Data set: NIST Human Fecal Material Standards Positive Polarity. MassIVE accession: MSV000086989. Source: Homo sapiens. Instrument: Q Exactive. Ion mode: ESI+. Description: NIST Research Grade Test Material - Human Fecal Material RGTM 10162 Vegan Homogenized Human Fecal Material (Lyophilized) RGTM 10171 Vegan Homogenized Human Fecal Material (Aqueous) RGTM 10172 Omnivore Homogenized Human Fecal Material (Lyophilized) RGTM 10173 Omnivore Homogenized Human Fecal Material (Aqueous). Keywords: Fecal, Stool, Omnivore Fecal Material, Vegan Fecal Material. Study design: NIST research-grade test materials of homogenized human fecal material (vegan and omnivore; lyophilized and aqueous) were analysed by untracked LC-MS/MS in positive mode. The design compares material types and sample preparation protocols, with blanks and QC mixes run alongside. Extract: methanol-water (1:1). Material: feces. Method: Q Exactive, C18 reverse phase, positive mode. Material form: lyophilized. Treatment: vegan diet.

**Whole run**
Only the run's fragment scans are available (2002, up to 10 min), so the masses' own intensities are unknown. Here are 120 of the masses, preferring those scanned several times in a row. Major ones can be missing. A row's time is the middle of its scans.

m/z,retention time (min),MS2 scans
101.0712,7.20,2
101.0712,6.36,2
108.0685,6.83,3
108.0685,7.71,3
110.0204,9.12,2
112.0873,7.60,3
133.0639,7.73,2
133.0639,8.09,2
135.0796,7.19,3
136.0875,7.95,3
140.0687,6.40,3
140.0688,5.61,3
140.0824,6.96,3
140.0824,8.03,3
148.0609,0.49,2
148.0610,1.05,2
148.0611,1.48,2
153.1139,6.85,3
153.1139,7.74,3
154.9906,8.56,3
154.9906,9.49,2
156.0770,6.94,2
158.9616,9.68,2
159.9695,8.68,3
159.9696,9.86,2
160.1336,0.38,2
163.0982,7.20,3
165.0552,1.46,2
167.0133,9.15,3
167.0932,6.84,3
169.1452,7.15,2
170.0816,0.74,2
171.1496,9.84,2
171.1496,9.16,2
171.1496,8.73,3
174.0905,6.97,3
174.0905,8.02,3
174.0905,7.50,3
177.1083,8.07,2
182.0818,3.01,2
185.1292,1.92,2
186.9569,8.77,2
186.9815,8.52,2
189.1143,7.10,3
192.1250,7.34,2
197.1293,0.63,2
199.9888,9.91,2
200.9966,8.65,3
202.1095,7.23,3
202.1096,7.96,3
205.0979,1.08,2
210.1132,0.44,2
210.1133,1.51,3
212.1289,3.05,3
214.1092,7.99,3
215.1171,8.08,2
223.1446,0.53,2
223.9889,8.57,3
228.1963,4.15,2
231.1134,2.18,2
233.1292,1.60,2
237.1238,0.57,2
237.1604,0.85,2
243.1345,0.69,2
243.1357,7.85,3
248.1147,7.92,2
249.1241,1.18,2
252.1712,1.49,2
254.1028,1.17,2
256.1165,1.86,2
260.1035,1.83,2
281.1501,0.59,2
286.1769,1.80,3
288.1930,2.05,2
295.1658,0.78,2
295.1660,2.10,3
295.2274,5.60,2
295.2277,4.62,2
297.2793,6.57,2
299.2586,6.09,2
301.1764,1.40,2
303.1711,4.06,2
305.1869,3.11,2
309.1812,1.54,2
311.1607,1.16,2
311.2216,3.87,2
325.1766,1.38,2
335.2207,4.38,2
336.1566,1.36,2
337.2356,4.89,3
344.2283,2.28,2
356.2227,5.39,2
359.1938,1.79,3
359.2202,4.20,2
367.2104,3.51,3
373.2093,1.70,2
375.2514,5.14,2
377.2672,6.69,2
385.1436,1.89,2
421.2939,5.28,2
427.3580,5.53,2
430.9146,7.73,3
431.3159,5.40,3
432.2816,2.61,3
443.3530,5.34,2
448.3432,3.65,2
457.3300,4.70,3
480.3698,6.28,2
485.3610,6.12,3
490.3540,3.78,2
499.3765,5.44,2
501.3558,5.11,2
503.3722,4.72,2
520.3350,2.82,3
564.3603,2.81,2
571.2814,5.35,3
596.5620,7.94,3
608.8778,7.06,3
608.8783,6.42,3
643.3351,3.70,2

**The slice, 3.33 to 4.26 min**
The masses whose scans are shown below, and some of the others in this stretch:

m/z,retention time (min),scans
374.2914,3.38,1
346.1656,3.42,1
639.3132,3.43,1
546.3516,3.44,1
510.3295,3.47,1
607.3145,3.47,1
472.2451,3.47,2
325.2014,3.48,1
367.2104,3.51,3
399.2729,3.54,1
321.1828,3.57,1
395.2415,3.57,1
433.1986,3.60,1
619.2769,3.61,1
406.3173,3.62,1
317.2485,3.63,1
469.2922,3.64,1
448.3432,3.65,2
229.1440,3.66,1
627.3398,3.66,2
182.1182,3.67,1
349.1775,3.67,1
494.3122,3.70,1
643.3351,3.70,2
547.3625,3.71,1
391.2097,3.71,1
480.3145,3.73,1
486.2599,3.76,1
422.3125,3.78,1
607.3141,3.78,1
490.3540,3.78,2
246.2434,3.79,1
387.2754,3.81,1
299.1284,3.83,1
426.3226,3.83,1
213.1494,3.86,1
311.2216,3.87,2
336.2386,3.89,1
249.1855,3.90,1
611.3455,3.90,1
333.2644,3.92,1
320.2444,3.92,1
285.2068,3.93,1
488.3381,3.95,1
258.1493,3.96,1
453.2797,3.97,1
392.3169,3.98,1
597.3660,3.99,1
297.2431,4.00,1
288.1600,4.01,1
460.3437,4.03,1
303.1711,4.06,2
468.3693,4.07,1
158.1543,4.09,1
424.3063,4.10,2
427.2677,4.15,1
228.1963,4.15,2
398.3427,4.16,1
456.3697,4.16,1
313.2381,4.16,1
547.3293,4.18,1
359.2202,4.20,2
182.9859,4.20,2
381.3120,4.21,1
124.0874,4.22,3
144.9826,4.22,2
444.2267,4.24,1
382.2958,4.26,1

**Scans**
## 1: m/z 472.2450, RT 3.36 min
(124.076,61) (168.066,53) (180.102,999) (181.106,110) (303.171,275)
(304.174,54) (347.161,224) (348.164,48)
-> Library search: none. Formula candidates: C25H34N3O6+ 0.49. By mass alone: 168.066 C8H10NO3+, 124.076 C7H10NO+.

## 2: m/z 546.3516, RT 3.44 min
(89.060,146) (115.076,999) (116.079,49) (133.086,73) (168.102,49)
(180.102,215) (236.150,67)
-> The ion is C24H52NO12+.
Peak assignments:
  89.060: C4H9O2+
  115.076: C6H11O2+
  133.086: C6H13O3+
  168.102: C9H14NO2+
  180.102: C10H14NO2+
  236.150: C10H22NO5+

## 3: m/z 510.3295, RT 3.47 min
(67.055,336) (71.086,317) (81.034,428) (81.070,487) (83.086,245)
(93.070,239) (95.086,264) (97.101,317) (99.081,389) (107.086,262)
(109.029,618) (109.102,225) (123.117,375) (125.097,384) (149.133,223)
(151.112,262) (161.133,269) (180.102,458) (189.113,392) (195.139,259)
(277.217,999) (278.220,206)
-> The ion is C24H48NO10+.
Peak assignments:
  67.055: C5H7+
  71.086: C5H11+
  81.034: C5H5O+
  81.070: C6H9+
  83.086: C6H11+
  93.070: C7H9+
  95.086: C7H11+
  97.101: C7H13+
  99.081: C6H11O+
  107.086: C8H11+
  109.029: C6H5O2+
  109.102: C8H13+
  123.117: C9H15+
  125.097: C8H13O+
  149.133: C11H17+
  151.112: C10H15O+
  161.133: C12H17+
  180.102: C10H14NO2+
  189.113: C9H17O4+
  195.139: C12H19O2+
  277.217: C18H29O2+

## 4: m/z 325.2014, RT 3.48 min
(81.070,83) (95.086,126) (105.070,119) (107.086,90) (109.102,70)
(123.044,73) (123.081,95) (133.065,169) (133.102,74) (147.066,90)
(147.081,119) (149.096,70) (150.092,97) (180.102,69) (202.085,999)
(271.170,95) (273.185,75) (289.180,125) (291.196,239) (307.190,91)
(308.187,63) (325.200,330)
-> Tentative composition C18H29O5+.
Peak assignments:
  81.070: C6H9+
  95.086: C7H11+
  105.070: C8H9+
  107.086: C8H11+
  109.102: C8H13+
  123.044: C7H7O2+
  123.081: C8H11O+
  133.065: C9H9O+
  133.102: C10H13+
  147.066: C6H11O4+
  147.081: C10H11O+
  149.096: C10H13O+
  271.170: C18H23O2+
  289.180: C18H25O3+
  325.200: C18H29O5+ (precursor)

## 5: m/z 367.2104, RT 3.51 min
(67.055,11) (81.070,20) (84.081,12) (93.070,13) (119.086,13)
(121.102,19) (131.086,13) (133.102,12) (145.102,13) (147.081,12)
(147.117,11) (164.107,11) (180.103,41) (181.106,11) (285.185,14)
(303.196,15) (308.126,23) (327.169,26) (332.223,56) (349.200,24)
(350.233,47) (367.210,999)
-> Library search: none. No formula scored well. Mass differences fit H2O to 349.200. By mass alone: 164.107 C10H14NO+, 147.117 C11H15+, 145.102 C11H13+, 133.102 C10H13+, 131.086 C10H11+, 121.102 C9H13+, 119.086 C9H11+, 93.070 C7H9+, 84.081 C5H10N+, 81.070 C6H9+, 67.055 C5H7+.

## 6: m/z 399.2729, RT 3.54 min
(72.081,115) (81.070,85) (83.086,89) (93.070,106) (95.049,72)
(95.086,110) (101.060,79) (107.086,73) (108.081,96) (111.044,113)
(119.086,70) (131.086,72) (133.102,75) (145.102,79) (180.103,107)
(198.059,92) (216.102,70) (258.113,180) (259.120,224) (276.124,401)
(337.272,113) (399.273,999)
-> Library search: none. No formula scored well. By mass alone: 145.102 C11H13+, 133.102 C10H13+, 131.086 C10H11+, 119.086 C9H11+, 111.044 C6H7O2+, 108.081 C7H10N+, 107.086 C8H11+, 101.060 C5H9O2+, 95.086 C7H11+, 95.049 C6H7O+, 93.070 C7H9+, 83.086 C6H11+, 81.070 C6H9+, 72.081 C4H10N+.

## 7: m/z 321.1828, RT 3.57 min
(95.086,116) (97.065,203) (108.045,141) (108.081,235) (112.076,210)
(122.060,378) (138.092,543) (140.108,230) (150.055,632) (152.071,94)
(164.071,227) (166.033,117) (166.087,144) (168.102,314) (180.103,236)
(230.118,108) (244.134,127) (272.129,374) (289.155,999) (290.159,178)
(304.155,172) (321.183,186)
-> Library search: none. No formula scored well. By mass alone: 168.102 C9H14NO2+, 166.087 C9H12NO2+, 152.071 C8H10NO2+, 140.108 C8H14NO+, 138.092 C8H12NO+, 122.060 C7H8NO+, 112.076 C6H10NO+, 108.081 C7H10N+, 108.045 C6H6NO+, 97.065 C6H9O+, 95.086 C7H11+.

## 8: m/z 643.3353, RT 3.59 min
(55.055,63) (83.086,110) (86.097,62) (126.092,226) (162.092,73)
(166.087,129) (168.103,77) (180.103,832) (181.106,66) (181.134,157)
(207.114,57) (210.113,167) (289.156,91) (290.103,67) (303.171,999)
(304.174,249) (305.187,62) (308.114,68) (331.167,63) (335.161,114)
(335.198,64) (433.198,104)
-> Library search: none. Formula candidates: C33H47N4O9+ 0.25. By mass alone: 168.103 C9H14NO2+, 162.092 C10H12NO+, 126.092 C7H12NO+, 86.097 C5H12N+, 83.086 C6H11+, 55.055 C4H7+.

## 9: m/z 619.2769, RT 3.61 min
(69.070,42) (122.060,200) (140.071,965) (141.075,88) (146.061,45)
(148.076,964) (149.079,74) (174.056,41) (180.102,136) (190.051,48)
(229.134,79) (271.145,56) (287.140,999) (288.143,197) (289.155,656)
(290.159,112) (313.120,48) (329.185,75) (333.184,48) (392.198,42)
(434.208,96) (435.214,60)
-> C33H39N4O8+; most likely C33H38N4O8 as [M+H]+. No structure assigned. Likely class: Tetrapyrroles and derivatives.
Peak assignments:
  69.070: C5H9+
  122.060: C7H8NO+
  140.071: C7H10NO2+
  146.061: C9H8NO+
  148.076: C9H10NO+
  174.056: C10H8NO2+
  180.102: C10H14NO2+
  190.051: C10H8NO3+
  229.134: C14H17N2O+
  271.145: C16H19N2O2+
  287.140: C16H19N2O3+
  289.155: C16H21N2O3+
  313.120: C17H17N2O4+
  392.198: C23H26N3O3+
  434.208: C25H28N3O4+
  435.214: C22H31N2O7+
Possible structures for C33H38N4O8 [M+H]+ (probability):
  C=CC1=C(C)C(Cc2[nH]c(C3c4[nH]c(CC5NC(=O)C(C)=C5CCO)c(C)c4C(=O)C3C(=O)O)c(CCC(=O)O)c2C)NC1=O (in silico): 0.19
  none of these: 0.81

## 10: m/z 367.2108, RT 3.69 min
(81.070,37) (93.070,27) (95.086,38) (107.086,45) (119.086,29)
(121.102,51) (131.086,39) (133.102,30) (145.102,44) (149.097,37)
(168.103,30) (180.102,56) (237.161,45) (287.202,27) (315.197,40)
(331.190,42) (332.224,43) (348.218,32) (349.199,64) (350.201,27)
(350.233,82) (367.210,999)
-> C18H32NaO6+; most likely C18H32O6 as [M+Na]+. No structure assigned. This scan alone may not settle the call.
Peak assignments:
  81.070: C6H9+
  93.070: C7H9+
  95.086: C7H11+
  107.086: C8H11+
  119.086: C9H11+
  121.102: C9H13+
  131.086: C10H11+
  133.102: C10H13+
  145.102: C11H13+
  149.097: C10H13O+
  349.199: C18H30NaO5+
  367.210: C18H32NaO6+ (precursor)

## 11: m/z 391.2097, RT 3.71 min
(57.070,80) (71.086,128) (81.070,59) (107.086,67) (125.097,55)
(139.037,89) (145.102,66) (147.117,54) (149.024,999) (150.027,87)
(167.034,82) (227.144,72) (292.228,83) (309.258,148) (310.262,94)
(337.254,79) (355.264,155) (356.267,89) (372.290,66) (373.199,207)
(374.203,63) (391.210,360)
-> The ion is C20H32NaO6+.
Peak assignments:
  57.070: C4H9+
  71.086: C5H11+
  81.070: C6H9+
  107.086: C8H11+
  125.097: C8H13O+
  139.037: C5H8NaO3+
  145.102: C11H13+
  147.117: C11H15+
  149.024: C8H5O3+
  167.034: C8H7O4+
  373.199: C20H30NaO5+
  391.210: C20H32NaO6+ (precursor)

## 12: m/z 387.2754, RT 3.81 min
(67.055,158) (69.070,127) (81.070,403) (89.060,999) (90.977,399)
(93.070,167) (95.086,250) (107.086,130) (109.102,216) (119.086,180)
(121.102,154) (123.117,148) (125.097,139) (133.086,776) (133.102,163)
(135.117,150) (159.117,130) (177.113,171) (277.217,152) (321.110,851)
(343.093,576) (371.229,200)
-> C21H39O6+; most likely C21H38O6 as [M+H]+. No structure assigned. Another ion of the same compound would help confirm this.
Peak assignments:
  67.055: C5H7+
  69.070: C5H9+
  81.070: C6H9+
  93.070: C7H9+
  95.086: C7H11+
  107.086: C8H11+
  109.102: C8H13+
  119.086: C9H11+
  121.102: C9H13+
  123.117: C9H15+
  125.097: C8H13O+
  133.102: C10H13+
  135.117: C10H15+
  159.117: C12H15+
  277.217: C18H29O2+

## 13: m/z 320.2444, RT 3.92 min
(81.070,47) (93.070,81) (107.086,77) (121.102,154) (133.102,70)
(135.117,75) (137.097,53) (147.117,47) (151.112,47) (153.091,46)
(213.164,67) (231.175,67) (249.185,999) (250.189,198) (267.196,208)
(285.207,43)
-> C16H34NO5+; most likely C16H30O5 as [M+NH4]+. No structure assigned.
Peak assignments:
  81.070: C6H9+
  93.070: C7H9+
  107.086: C8H11+
  121.102: C9H13+
  133.102: C10H13+
  135.117: C10H15+
  137.097: C9H13O+
  147.117: C11H15+
  151.112: C10H15O+
  153.091: C9H13O2+
  231.175: C16H23O+
  249.185: C16H25O2+
  267.196: C16H27O3+
  285.207: C16H29O4+

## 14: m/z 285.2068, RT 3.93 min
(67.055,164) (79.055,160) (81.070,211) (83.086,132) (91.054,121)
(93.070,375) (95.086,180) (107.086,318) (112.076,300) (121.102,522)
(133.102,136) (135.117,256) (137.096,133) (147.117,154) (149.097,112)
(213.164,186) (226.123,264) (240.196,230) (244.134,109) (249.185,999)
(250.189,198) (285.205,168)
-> Elutes with scan 13, and together they fit one molecule, C16H30O5, as [M+NH4]+ there and [M+H-H2O]+ here. That would make the ion C16H29O4+.
Peak assignments:
  67.055: C5H7+
  79.055: C6H7+
  81.070: C6H9+
  83.086: C6H11+
  91.054: C7H7+
  93.070: C7H9+
  95.086: C7H11+
  107.086: C8H11+
  121.102: C9H13+
  133.102: C10H13+
  135.117: C10H15+
  137.096: C9H13O+
  147.117: C11H15+
  149.097: C10H13O+
  213.164: C16H21+
  249.185: C16H25O2+
  285.205: C16H29O4+ (precursor)

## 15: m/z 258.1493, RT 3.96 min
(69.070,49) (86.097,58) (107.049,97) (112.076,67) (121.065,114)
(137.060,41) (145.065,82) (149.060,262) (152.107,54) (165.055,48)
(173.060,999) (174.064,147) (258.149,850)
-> The ion is C16H20NO2+. Likely class: Piperidines.
Peak assignments:
  69.070: C5H9+
  86.097: C5H12N+
  107.049: C7H7O+
  112.076: C6H10NO+
  121.065: C8H9O+
  137.060: C8H9O2+
  145.065: C10H9O+
  149.060: C9H9O2+
  152.107: C9H14NO+
  173.060: C11H9O2+
  258.149: C16H20NO2+ (precursor)

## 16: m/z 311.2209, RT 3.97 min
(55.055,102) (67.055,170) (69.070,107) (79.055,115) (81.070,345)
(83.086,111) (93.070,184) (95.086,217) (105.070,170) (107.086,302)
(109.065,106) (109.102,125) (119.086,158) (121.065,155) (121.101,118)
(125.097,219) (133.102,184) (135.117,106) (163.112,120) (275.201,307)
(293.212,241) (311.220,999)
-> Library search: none. No formula scored well. Mass differences fit 2 H2O to 275.201. By mass alone: 163.112 C11H15O+, 135.117 C10H15+, 133.102 C10H13+, 125.097 C8H13O+, 121.101 C9H13+, 121.065 C8H9O+, 119.086 C9H11+, 109.102 C8H13+, 109.065 C7H9O+, 107.086 C8H11+, 105.070 C8H9+, 95.086 C7H11+, 93.070 C7H9+, 83.086 C6H11+, 81.070 C6H9+, 79.055 C6H7+, 69.070 C5H9+, 67.055 C5H7+, 55.055 C4H7+.

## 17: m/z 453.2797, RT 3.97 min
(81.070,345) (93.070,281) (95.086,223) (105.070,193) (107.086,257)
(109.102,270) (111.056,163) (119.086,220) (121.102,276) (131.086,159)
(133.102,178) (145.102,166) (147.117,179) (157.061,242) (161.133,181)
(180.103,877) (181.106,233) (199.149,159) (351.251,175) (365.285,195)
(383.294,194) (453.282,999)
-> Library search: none. Formula candidates: C24H41N2O4S+ 0.41. By mass alone: 161.133 C12H17+, 157.061 C6H9N2O3+, 147.117 C11H15+, 145.102 C11H13+, 133.102 C10H13+, 131.086 C10H11+, 121.102 C9H13+, 119.086 C9H11+, 111.056 C5H7N2O+, 109.102 C8H13+, 107.086 C8H11+, 105.070 C8H9+, 95.086 C7H11+, 93.070 C7H9+, 81.070 C6H9+.

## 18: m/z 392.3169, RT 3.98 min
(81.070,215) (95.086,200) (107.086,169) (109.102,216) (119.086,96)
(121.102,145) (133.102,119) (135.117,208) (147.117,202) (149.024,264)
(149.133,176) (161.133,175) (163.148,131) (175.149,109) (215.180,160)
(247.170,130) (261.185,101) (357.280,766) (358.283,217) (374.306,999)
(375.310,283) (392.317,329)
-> The ion is C24H42NO3+.
Peak assignments:
  81.070: C6H9+
  95.086: C7H11+
  107.086: C8H11+
  109.102: C8H13+
  119.086: C9H11+
  121.102: C9H13+
  133.102: C10H13+
  135.117: C10H15+
  147.117: C11H15+
  149.024: C8H5O3+
  149.133: C11H17+
  161.133: C12H17+
  163.148: C12H19+
  175.149: C13H19+
  215.180: C16H23+
  247.170: C16H23O2+
  261.185: C17H25O2+
  357.280: C24H37O2+
  374.306: C24H40NO2+
  392.317: C24H42NO3+ (precursor)

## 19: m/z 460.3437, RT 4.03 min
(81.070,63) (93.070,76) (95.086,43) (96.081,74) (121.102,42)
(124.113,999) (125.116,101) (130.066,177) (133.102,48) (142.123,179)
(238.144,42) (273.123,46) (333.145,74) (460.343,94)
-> Formula only (level 4): ion C28H46NO4+; adduct uncertain.
Peak assignments:
  81.070: C6H9+
  93.070: C7H9+
  95.086: C7H11+
  96.081: C6H10N+
  121.102: C9H13+
  124.113: C8H14N+
  130.066: C9H8N+
  133.102: C10H13+
  142.123: C8H16NO+
  238.144: C13H20NO3+
  460.343: C28H46NO4+ (precursor)

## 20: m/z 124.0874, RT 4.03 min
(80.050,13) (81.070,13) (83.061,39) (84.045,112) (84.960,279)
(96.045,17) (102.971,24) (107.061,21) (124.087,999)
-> Tentative composition C6H10N3+. May be an in-source fragment.

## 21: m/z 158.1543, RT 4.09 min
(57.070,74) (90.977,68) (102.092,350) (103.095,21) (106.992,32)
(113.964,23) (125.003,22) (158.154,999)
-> The ion is C9H20NO+.
Peak assignments:
  57.070: C4H9+
  102.092: C5H12NO+
  158.154: C9H20NO+ (precursor)

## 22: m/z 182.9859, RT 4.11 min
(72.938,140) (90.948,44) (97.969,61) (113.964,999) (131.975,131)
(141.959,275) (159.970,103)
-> Reads as inorganic or metal-containing ion.

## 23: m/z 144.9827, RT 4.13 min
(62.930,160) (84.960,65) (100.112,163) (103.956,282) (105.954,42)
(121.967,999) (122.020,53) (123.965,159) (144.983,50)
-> Reads as inorganic or metal-containing ion.

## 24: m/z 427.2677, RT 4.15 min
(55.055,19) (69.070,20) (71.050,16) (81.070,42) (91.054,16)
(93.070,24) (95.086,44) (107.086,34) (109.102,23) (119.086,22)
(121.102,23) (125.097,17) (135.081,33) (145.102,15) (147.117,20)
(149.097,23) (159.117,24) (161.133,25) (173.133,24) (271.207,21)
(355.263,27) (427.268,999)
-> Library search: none. No formula scored well. By mass alone: 173.133 C13H17+, 161.133 C12H17+, 159.117 C12H15+, 149.097 C10H13O+, 147.117 C11H15+, 145.102 C11H13+, 135.081 C9H11O+, 125.097 C8H13O+, 121.102 C9H13+, 119.086 C9H11+, 109.102 C8H13+, 107.086 C8H11+, 95.086 C7H11+, 93.070 C7H9+, 91.054 C7H7+, 81.070 C6H9+, 71.050 C4H7O+, 69.070 C5H9+, 55.055 C4H7+.

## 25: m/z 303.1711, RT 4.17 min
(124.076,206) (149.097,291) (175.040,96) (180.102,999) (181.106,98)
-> Tentative composition C17H23N2O3+.
Peak assignments:
  124.076: C7H10NO+
  149.097: C10H13O+
  175.040: C10H7O3+
  180.102: C10H14NO2+

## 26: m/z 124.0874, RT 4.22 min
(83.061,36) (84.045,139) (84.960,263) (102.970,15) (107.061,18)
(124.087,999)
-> Tentative composition C6H10N3+. The call may need more than this one scan.

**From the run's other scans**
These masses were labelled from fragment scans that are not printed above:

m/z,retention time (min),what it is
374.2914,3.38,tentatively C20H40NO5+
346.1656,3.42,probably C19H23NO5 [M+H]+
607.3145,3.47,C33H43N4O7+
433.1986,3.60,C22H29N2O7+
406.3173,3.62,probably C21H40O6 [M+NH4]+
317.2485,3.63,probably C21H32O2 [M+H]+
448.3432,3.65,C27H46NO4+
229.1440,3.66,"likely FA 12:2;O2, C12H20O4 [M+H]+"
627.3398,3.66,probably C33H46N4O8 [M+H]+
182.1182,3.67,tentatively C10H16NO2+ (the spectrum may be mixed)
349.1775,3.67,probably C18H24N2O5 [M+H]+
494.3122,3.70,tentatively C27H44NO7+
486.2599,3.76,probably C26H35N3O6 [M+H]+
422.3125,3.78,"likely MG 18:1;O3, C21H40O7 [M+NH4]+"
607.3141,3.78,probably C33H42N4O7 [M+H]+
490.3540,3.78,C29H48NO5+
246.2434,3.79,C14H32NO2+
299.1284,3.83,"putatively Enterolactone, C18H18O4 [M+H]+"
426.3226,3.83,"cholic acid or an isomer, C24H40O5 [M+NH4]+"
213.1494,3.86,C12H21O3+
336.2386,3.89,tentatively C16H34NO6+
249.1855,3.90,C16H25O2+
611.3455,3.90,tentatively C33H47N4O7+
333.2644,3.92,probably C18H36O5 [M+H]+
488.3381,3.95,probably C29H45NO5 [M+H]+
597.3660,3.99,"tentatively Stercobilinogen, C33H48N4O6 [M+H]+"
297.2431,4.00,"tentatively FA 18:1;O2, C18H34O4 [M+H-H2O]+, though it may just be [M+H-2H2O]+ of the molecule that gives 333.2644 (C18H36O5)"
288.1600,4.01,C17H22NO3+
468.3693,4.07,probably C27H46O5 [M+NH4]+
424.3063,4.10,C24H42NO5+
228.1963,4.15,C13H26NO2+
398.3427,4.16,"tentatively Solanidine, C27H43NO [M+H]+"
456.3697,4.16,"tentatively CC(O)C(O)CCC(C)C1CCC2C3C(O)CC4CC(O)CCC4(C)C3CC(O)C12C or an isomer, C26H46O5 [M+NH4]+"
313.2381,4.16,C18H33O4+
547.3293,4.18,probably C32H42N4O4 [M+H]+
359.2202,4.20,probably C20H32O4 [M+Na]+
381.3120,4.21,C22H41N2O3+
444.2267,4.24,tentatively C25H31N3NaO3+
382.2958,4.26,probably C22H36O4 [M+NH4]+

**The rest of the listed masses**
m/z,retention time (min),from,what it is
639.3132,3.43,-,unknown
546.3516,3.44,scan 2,C24H52NO12+
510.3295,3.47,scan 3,C24H48NO10+
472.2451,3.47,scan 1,unknown
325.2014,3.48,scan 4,tentatively C18H29O5+
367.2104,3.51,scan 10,probably C18H32O6 [M+Na]+
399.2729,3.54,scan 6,unknown
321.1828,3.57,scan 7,unknown
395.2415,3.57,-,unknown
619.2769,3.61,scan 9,probably C33H38N4O8 [M+H]+
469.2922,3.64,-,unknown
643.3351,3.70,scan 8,unknown
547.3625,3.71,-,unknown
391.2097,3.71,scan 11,C20H32NaO6+
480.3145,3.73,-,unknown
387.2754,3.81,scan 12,probably C21H38O6 [M+H]+
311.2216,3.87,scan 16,unknown
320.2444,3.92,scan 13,probably C16H30O5 [M+NH4]+
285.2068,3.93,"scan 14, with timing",probably [M+H-H2O]+ of the molecule that gives 320.2444 (C16H30O5)
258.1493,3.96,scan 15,C16H20NO2+
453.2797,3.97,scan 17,unknown
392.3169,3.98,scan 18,C24H42NO3+
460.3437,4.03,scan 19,C28H46NO4+
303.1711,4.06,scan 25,tentatively C17H23N2O3+
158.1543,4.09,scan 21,C9H20NO+
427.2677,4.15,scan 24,unknown
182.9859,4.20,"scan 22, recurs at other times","probably an inorganic or metal-containing ion (perhaps background, or a peak's tail)"
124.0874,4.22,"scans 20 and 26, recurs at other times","tentatively C6H10N3+ (perhaps background, or a peak's tail)"
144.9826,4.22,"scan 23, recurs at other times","probably an inorganic or metal-containing ion (perhaps background, or a peak's tail)"

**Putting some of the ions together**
- At 3.92 min, 2 masses probably come from one molecule, C16H30O5: 320.2444 [M+NH4]+ and 285.2068 [M+H-H2O]+.